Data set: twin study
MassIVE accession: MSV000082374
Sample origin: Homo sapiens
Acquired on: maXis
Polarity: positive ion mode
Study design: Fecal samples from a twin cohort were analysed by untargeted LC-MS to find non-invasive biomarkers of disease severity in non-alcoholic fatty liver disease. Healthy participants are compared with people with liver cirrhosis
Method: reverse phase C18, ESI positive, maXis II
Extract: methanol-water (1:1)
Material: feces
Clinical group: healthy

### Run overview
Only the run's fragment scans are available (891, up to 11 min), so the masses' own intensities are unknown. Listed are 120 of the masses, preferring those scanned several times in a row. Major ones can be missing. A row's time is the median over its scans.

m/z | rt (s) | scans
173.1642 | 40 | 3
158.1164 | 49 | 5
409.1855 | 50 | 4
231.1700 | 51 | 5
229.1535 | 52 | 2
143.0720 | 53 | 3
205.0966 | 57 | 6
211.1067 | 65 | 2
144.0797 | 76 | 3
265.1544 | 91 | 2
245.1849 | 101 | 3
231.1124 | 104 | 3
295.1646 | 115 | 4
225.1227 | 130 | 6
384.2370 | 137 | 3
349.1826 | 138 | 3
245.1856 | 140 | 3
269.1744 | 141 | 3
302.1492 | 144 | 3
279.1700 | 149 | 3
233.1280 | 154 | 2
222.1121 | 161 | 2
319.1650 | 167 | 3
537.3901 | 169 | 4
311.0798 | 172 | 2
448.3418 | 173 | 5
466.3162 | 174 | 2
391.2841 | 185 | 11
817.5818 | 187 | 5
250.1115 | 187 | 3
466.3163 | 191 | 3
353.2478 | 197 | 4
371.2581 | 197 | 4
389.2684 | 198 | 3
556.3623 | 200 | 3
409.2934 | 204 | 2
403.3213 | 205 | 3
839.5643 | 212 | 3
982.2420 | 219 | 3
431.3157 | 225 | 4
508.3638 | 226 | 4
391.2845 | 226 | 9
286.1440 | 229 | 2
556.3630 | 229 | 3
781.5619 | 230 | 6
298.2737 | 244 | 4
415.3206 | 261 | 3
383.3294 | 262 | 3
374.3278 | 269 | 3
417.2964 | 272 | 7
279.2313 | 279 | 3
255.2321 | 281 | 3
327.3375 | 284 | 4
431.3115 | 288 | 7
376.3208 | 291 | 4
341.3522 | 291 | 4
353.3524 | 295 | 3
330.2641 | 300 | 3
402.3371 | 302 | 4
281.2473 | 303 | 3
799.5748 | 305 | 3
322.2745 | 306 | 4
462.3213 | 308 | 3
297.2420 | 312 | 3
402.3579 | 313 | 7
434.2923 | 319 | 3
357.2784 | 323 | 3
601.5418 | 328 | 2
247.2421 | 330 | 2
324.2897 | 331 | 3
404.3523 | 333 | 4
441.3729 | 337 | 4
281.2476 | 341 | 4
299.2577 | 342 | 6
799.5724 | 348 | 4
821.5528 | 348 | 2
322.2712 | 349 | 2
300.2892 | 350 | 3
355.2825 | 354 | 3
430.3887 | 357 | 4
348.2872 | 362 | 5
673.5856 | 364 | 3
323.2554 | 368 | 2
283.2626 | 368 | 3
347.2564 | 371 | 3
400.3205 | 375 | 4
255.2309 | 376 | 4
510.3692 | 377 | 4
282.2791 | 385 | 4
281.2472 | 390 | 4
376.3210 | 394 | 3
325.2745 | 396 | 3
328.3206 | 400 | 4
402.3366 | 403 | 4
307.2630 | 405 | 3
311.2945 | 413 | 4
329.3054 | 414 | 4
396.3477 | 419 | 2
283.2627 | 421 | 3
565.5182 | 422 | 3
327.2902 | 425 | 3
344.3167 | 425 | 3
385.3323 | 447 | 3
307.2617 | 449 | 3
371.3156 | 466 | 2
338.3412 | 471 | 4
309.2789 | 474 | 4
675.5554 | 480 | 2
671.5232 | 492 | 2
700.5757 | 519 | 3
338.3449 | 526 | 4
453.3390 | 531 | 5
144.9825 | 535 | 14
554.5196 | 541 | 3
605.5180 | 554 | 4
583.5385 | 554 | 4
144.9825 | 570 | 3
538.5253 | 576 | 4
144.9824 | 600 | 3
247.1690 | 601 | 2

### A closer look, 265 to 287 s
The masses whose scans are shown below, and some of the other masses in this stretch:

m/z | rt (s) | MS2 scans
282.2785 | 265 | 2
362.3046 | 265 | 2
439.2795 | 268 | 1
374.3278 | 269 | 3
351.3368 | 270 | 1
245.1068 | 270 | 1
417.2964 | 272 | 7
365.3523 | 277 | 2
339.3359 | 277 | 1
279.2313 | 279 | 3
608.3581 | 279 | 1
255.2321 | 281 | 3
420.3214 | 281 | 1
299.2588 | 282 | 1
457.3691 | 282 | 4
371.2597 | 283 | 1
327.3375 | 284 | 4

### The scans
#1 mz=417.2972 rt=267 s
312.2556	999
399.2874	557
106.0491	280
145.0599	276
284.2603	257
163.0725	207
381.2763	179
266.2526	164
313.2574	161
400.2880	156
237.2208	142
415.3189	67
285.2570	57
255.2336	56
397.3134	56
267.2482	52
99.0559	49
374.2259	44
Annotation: Tentative composition C21H41N2O6+. This scan alone may not settle the call.

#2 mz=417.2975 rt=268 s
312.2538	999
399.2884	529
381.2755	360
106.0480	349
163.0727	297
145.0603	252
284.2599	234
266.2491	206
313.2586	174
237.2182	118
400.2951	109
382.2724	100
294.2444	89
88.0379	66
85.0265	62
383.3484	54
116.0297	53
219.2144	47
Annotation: Tentative composition C21H41N2O6+. This scan alone may not settle the call.

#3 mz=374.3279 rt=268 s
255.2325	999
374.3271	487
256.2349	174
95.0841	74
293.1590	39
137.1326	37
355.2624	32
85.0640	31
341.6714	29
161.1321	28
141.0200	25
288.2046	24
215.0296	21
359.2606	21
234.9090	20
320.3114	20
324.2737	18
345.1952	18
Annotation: Tentative composition C21H44NO4+. This scan alone may not settle the call.

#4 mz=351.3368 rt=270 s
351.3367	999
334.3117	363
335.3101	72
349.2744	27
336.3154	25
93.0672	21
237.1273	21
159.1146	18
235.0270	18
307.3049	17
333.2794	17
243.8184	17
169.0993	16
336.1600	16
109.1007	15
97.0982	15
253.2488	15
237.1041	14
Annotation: Ion formula C22H43N2O+; adduct and structure open.

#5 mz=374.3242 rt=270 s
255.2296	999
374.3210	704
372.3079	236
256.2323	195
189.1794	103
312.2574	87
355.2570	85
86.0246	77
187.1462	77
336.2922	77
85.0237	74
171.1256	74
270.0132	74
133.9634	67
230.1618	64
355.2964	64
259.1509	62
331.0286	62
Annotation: Tentative composition C21H44NO4+. This scan alone may not settle the call. Confidence 0.88.
Peak formulas, by exact mass:
m/z 187.1462 C14H19+
m/z 255.2296 C16H31O2+ (C5H13NO2 lost)
m/z 374.3210 C21H44NO4+ precursor

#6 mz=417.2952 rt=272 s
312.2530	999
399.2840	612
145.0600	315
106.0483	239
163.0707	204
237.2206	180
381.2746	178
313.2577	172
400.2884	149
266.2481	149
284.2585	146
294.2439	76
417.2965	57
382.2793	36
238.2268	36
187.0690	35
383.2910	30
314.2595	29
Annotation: Likely formula C21H40N2O6 ([M+H]+, ion C21H41N2O6+). Confidence 0.99.
Ranked candidates for C21H40N2O6 [M+H]+:
CCCCCCCCCCCCCC(O)CC(=O)NCC(=O)NC(CO)C(=O)O (in silico) 0.20
CC(C)CCCCCCCCCCC(O)CC(=O)NCC(=O)NC(CO)C(=O)O (in silico) 0.04
none of these 0.76
Peak formulas, by exact mass:
m/z 106.0483 C3H8NO3+
m/z 145.0600 C5H9N2O3+
m/z 163.0707 C5H11N2O4+
m/z 237.2206 C16H29O+ (C5H12N2O5 lost)
m/z 266.2481 C17H32NO+ (C4H9NO5 lost)
m/z 284.2585 C17H34NO2+ (C4H7NO4 lost)
m/z 312.2530 C18H34NO3+ (C3H7NO3 lost)
m/z 381.2746 C21H37N2O4+ (2 H2O lost)
m/z 399.2840 C21H39N2O5+ (H2O lost)
m/z 417.2965 C21H41N2O6+ precursor

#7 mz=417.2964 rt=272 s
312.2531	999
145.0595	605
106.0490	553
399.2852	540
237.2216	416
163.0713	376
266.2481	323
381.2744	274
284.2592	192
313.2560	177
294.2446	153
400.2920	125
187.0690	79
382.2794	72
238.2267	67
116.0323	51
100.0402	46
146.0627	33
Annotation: Likely formula C21H40N2O6 ([M+H]+, ion C21H41N2O6+). Confidence 0.99. Class: Carboxylic acids and derivatives.
Ranked candidates for C21H40N2O6 [M+H]+:
CCCCCCCCCCCCCC(O)CC(=O)NCC(=O)NC(CO)C(=O)O (in silico) 0.20
CC(C)CCCCCCCCCCC(O)CC(=O)NCC(=O)NC(CO)C(=O)O (in silico) 0.04
none of these 0.76
Peak formulas, by exact mass:
m/z 106.0490 C3H8NO3+
m/z 116.0323 C4H6NO3+
m/z 145.0595 C5H9N2O3+
m/z 163.0713 C5H11N2O4+
m/z 187.0690 C7H11N2O4+
m/z 237.2216 C16H29O+ (C5H12N2O5 lost)
m/z 266.2481 C17H32NO+ (C4H9NO5 lost)
m/z 312.2531 C18H34NO3+ (C3H7NO3 lost)
m/z 381.2744 C21H37N2O4+ (2 H2O lost)
m/z 399.2852 C21H39N2O5+ (H2O lost)

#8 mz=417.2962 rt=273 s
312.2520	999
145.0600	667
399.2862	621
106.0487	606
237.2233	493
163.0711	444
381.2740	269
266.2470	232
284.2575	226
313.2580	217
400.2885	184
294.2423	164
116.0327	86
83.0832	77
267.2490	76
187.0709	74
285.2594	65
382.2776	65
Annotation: Likely formula C21H40N2O6 ([M+H]+, ion C21H41N2O6+). Confidence 0.98.
Ranked candidates for C21H40N2O6 [M+H]+:
CCCCCCCCCCCCCC(O)CC(=O)NCC(=O)NC(CO)C(=O)O (in silico) 0.20
CC(C)CCCCCCCCCCC(O)CC(=O)NCC(=O)NC(CO)C(=O)O (in silico) 0.04
none of these 0.76
Peak formulas, by exact mass:
m/z 106.0487 C3H8NO3+
m/z 116.0327 C4H6NO3+
m/z 145.0600 C5H9N2O3+
m/z 163.0711 C5H11N2O4+
m/z 187.0709 C7H11N2O4+
m/z 266.2470 C17H32NO+ (C4H9NO5 lost)
m/z 284.2575 C17H34NO2+ (C4H7NO4 lost)
m/z 294.2423 C18H32NO2+ (C3H9NO4 lost)
m/z 312.2520 C18H34NO3+ (C3H7NO3 lost)
m/z 381.2740 C21H37N2O4+ (2 H2O lost)

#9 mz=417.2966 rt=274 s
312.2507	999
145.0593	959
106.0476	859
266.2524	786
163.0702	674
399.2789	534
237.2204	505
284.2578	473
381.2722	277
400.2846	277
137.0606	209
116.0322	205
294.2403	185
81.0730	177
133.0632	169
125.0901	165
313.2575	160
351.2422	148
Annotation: Likely formula C21H40N2O6 ([M+H]+, ion C21H41N2O6+). Confidence 0.93.
Ranked candidates for C21H40N2O6 [M+H]+:
CCCCCCCCCCCCCC(O)CC(=O)NCC(=O)NC(CO)C(=O)O (in silico) 0.20
CC(C)CCCCCCCCCCC(O)CC(=O)NCC(=O)NC(CO)C(=O)O (in silico) 0.04
none of these 0.76
Peak formulas, by exact mass:
m/z 133.0632 C9H9O+
m/z 145.0593 C5H9N2O3+
m/z 163.0702 C5H11N2O4+
m/z 237.2204 C16H29O+ (C5H12N2O5 lost)
m/z 284.2578 C17H34NO2+ (C4H7NO4 lost)
m/z 294.2403 C18H32NO2+ (C3H9NO4 lost)
m/z 312.2507 C18H34NO3+ (C3H7NO3 lost)
m/z 381.2722 C21H37N2O4+ (2 H2O lost)

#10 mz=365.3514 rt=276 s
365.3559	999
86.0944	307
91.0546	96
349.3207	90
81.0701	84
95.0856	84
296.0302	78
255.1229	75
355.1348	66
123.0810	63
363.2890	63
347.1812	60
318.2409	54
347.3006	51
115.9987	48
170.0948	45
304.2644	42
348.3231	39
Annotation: Neutral losses: NH3 to 348.3231. Fragments with one fitting formula: 95.0856 C7H11+, 91.0546 C7H7+, 81.0701 C6H9+. Formula: undetermined. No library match.

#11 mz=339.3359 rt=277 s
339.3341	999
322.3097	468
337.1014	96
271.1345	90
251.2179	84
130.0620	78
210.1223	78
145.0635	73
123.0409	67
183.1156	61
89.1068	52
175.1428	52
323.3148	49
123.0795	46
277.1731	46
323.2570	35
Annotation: A weak lead: FA 17:1 amide of putrescine, C21H42N2O, [M+H]+.

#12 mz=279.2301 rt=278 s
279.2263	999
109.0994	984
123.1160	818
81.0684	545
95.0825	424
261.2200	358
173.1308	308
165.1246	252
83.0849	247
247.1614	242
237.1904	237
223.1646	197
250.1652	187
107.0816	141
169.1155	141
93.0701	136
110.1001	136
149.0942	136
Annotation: Candidate ion formulas, none certain: C18H31O2+, score 0.83; C16H32NaO2+, score 0.08. If C18H31O2+: assigned product ions: 261.2200 C18H29O+, 149.0942 C10H13O+, 123.1160 C9H15+, 109.0994 C8H13+, 93.0701 C7H9+, 83.0849 C6H11+, 81.0684 C6H9+. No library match.

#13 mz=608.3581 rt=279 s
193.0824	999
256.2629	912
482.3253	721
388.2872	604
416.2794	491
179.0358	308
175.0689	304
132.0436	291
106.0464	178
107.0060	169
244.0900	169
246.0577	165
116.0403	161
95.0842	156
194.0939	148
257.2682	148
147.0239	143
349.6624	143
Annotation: Formula: undetermined. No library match.

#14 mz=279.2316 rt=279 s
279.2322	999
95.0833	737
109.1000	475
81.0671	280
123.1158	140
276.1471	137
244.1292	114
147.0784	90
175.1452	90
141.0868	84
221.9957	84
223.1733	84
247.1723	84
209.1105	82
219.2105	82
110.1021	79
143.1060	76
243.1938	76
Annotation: Ion formula C18H31O2+; adduct and structure open.

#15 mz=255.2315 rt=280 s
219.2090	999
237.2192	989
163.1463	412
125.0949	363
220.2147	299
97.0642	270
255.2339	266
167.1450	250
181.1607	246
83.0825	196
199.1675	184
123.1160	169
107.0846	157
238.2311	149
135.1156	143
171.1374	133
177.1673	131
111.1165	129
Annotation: Ion formula C16H31O2+; adduct and structure open. Confidence 1.00.
Peak formulas, by exact mass:
m/z 97.0642 C6H9O+ (C10H22O lost)
m/z 107.0846 C8H11+
m/z 111.1165 C8H15+ (C8H16O2 lost)
m/z 123.1160 C9H15+ (C7H16O2 lost)
m/z 125.0949 C8H13O+ (C8H18O lost)
m/z 135.1156 C10H15+
m/z 171.1374 C10H19O2+ (C6H12 lost)
m/z 199.1675 C12H23O2+ (C4H8 lost)
m/z 219.2090 C16H27+ (2 H2O lost)
m/z 237.2192 C16H29O+ (H2O lost)

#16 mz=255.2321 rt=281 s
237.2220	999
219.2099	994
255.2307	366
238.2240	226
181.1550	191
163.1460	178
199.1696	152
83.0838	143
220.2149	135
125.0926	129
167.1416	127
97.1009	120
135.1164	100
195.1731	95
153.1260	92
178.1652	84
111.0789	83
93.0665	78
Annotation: Ion formula C16H31O2+; adduct and structure open.

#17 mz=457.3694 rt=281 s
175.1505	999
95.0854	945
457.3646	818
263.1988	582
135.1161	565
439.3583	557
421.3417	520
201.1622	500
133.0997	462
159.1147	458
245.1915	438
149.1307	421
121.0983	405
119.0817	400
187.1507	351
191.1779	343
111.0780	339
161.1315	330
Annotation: Tentative composition C30H49O3+.

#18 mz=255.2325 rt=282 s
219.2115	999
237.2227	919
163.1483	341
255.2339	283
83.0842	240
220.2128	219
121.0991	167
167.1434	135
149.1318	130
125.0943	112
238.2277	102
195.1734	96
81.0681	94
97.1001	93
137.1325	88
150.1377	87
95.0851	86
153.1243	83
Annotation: Ion formula C16H31O2+; adduct and structure open. This scan alone may not settle the call.

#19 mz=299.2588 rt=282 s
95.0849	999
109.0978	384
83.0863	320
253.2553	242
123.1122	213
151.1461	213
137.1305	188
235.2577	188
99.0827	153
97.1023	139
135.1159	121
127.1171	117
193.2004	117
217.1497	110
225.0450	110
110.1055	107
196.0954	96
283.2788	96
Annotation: Likely formula C18H34O3 ([M+H]+, ion C18H35O3+).

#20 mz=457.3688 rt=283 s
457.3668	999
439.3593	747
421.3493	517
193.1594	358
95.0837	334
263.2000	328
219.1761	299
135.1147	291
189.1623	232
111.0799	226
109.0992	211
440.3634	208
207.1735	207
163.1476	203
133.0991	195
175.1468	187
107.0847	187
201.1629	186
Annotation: Likely formula C30H48O3 ([M+H]+, ion C30H49O3+). Confidence 0.87.
Peak formulas, by exact mass:
m/z 95.0837 C7H11+
m/z 107.0847 C8H11+
m/z 111.0799 C7H11O+
m/z 133.0991 C10H13+
m/z 163.1476 C12H19+
m/z 175.1468 C13H19+
m/z 189.1623 C14H21+
m/z 201.1629 C15H21+
m/z 207.1735 C14H23O+
m/z 263.2000 C17H27O2+ (C13H22O lost)
m/z 457.3668 C30H49O3+ precursor

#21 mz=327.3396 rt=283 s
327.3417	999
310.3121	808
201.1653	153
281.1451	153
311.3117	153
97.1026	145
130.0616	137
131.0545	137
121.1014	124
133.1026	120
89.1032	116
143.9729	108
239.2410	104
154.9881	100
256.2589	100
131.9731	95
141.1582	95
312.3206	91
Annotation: Neutral losses: NH3 to 310.3121. Fragments with one fitting formula: 121.1014 C9H13+. Formula: undetermined. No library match.

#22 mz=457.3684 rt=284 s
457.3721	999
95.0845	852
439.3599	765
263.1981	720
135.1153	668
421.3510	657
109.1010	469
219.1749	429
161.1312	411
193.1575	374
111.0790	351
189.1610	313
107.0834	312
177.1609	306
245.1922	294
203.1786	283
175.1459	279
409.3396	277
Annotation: Fragments with one fitting formula: 161.1312 C12H17+, 109.1010 C8H13+, 95.0845 C7H11+. Formula: undetermined. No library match.

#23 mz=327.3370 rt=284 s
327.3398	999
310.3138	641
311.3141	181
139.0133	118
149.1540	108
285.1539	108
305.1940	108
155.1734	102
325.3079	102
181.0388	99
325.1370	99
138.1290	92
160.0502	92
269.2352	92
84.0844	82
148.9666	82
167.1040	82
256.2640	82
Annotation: Formula: undetermined. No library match.

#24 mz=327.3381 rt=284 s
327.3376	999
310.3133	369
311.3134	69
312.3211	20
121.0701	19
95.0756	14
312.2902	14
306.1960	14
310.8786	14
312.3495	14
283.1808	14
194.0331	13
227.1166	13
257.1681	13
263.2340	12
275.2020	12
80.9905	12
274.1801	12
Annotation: Tentative composition C20H43N2O+.

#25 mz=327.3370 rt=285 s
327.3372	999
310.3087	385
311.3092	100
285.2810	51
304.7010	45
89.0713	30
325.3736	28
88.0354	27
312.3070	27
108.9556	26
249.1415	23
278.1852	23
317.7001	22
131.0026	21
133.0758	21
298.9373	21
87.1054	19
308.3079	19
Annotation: Likely formula C20H42N2O ([M+H]+, ion C20H43N2O+). Confidence 0.81.
Peak formulas, by exact mass:
m/z 89.0713 C3H9N2O+
m/z 310.3087 C20H40NO+ (NH3 lost)
m/z 327.3372 C20H43N2O+ precursor

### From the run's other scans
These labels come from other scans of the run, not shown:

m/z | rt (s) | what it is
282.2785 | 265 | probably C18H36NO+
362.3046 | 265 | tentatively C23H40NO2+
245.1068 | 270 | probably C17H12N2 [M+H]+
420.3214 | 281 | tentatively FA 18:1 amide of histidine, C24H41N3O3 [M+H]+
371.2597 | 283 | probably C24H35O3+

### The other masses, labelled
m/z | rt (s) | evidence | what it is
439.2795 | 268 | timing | probably [M+Na]+ of the molecule that gives 417.2964 (C21H40N2O6)
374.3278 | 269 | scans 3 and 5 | tentatively C21H44NO4+
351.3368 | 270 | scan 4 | probably C22H43N2O+
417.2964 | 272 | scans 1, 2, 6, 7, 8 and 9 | probably C21H40N2O6 [M+H]+
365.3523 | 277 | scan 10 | unlabelled
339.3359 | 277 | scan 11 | tentatively FA 17:1 amide of putrescine, C21H42N2O [M+H]+, usually a lab contaminant
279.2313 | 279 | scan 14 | probably C18H31O2+
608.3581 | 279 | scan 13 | unlabelled
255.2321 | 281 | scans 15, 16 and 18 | C16H31O2+
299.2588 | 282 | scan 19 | probably C18H34O3 [M+H]+
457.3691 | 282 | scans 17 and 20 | probably C30H48O3 [M+H]+
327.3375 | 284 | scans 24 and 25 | probably C20H42N2O [M+H]+

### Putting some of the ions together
- At 272 s, 2 masses probably come from one molecule, C21H40N2O6: 417.2964 [M+H]+ and 439.2795 [M+Na]+.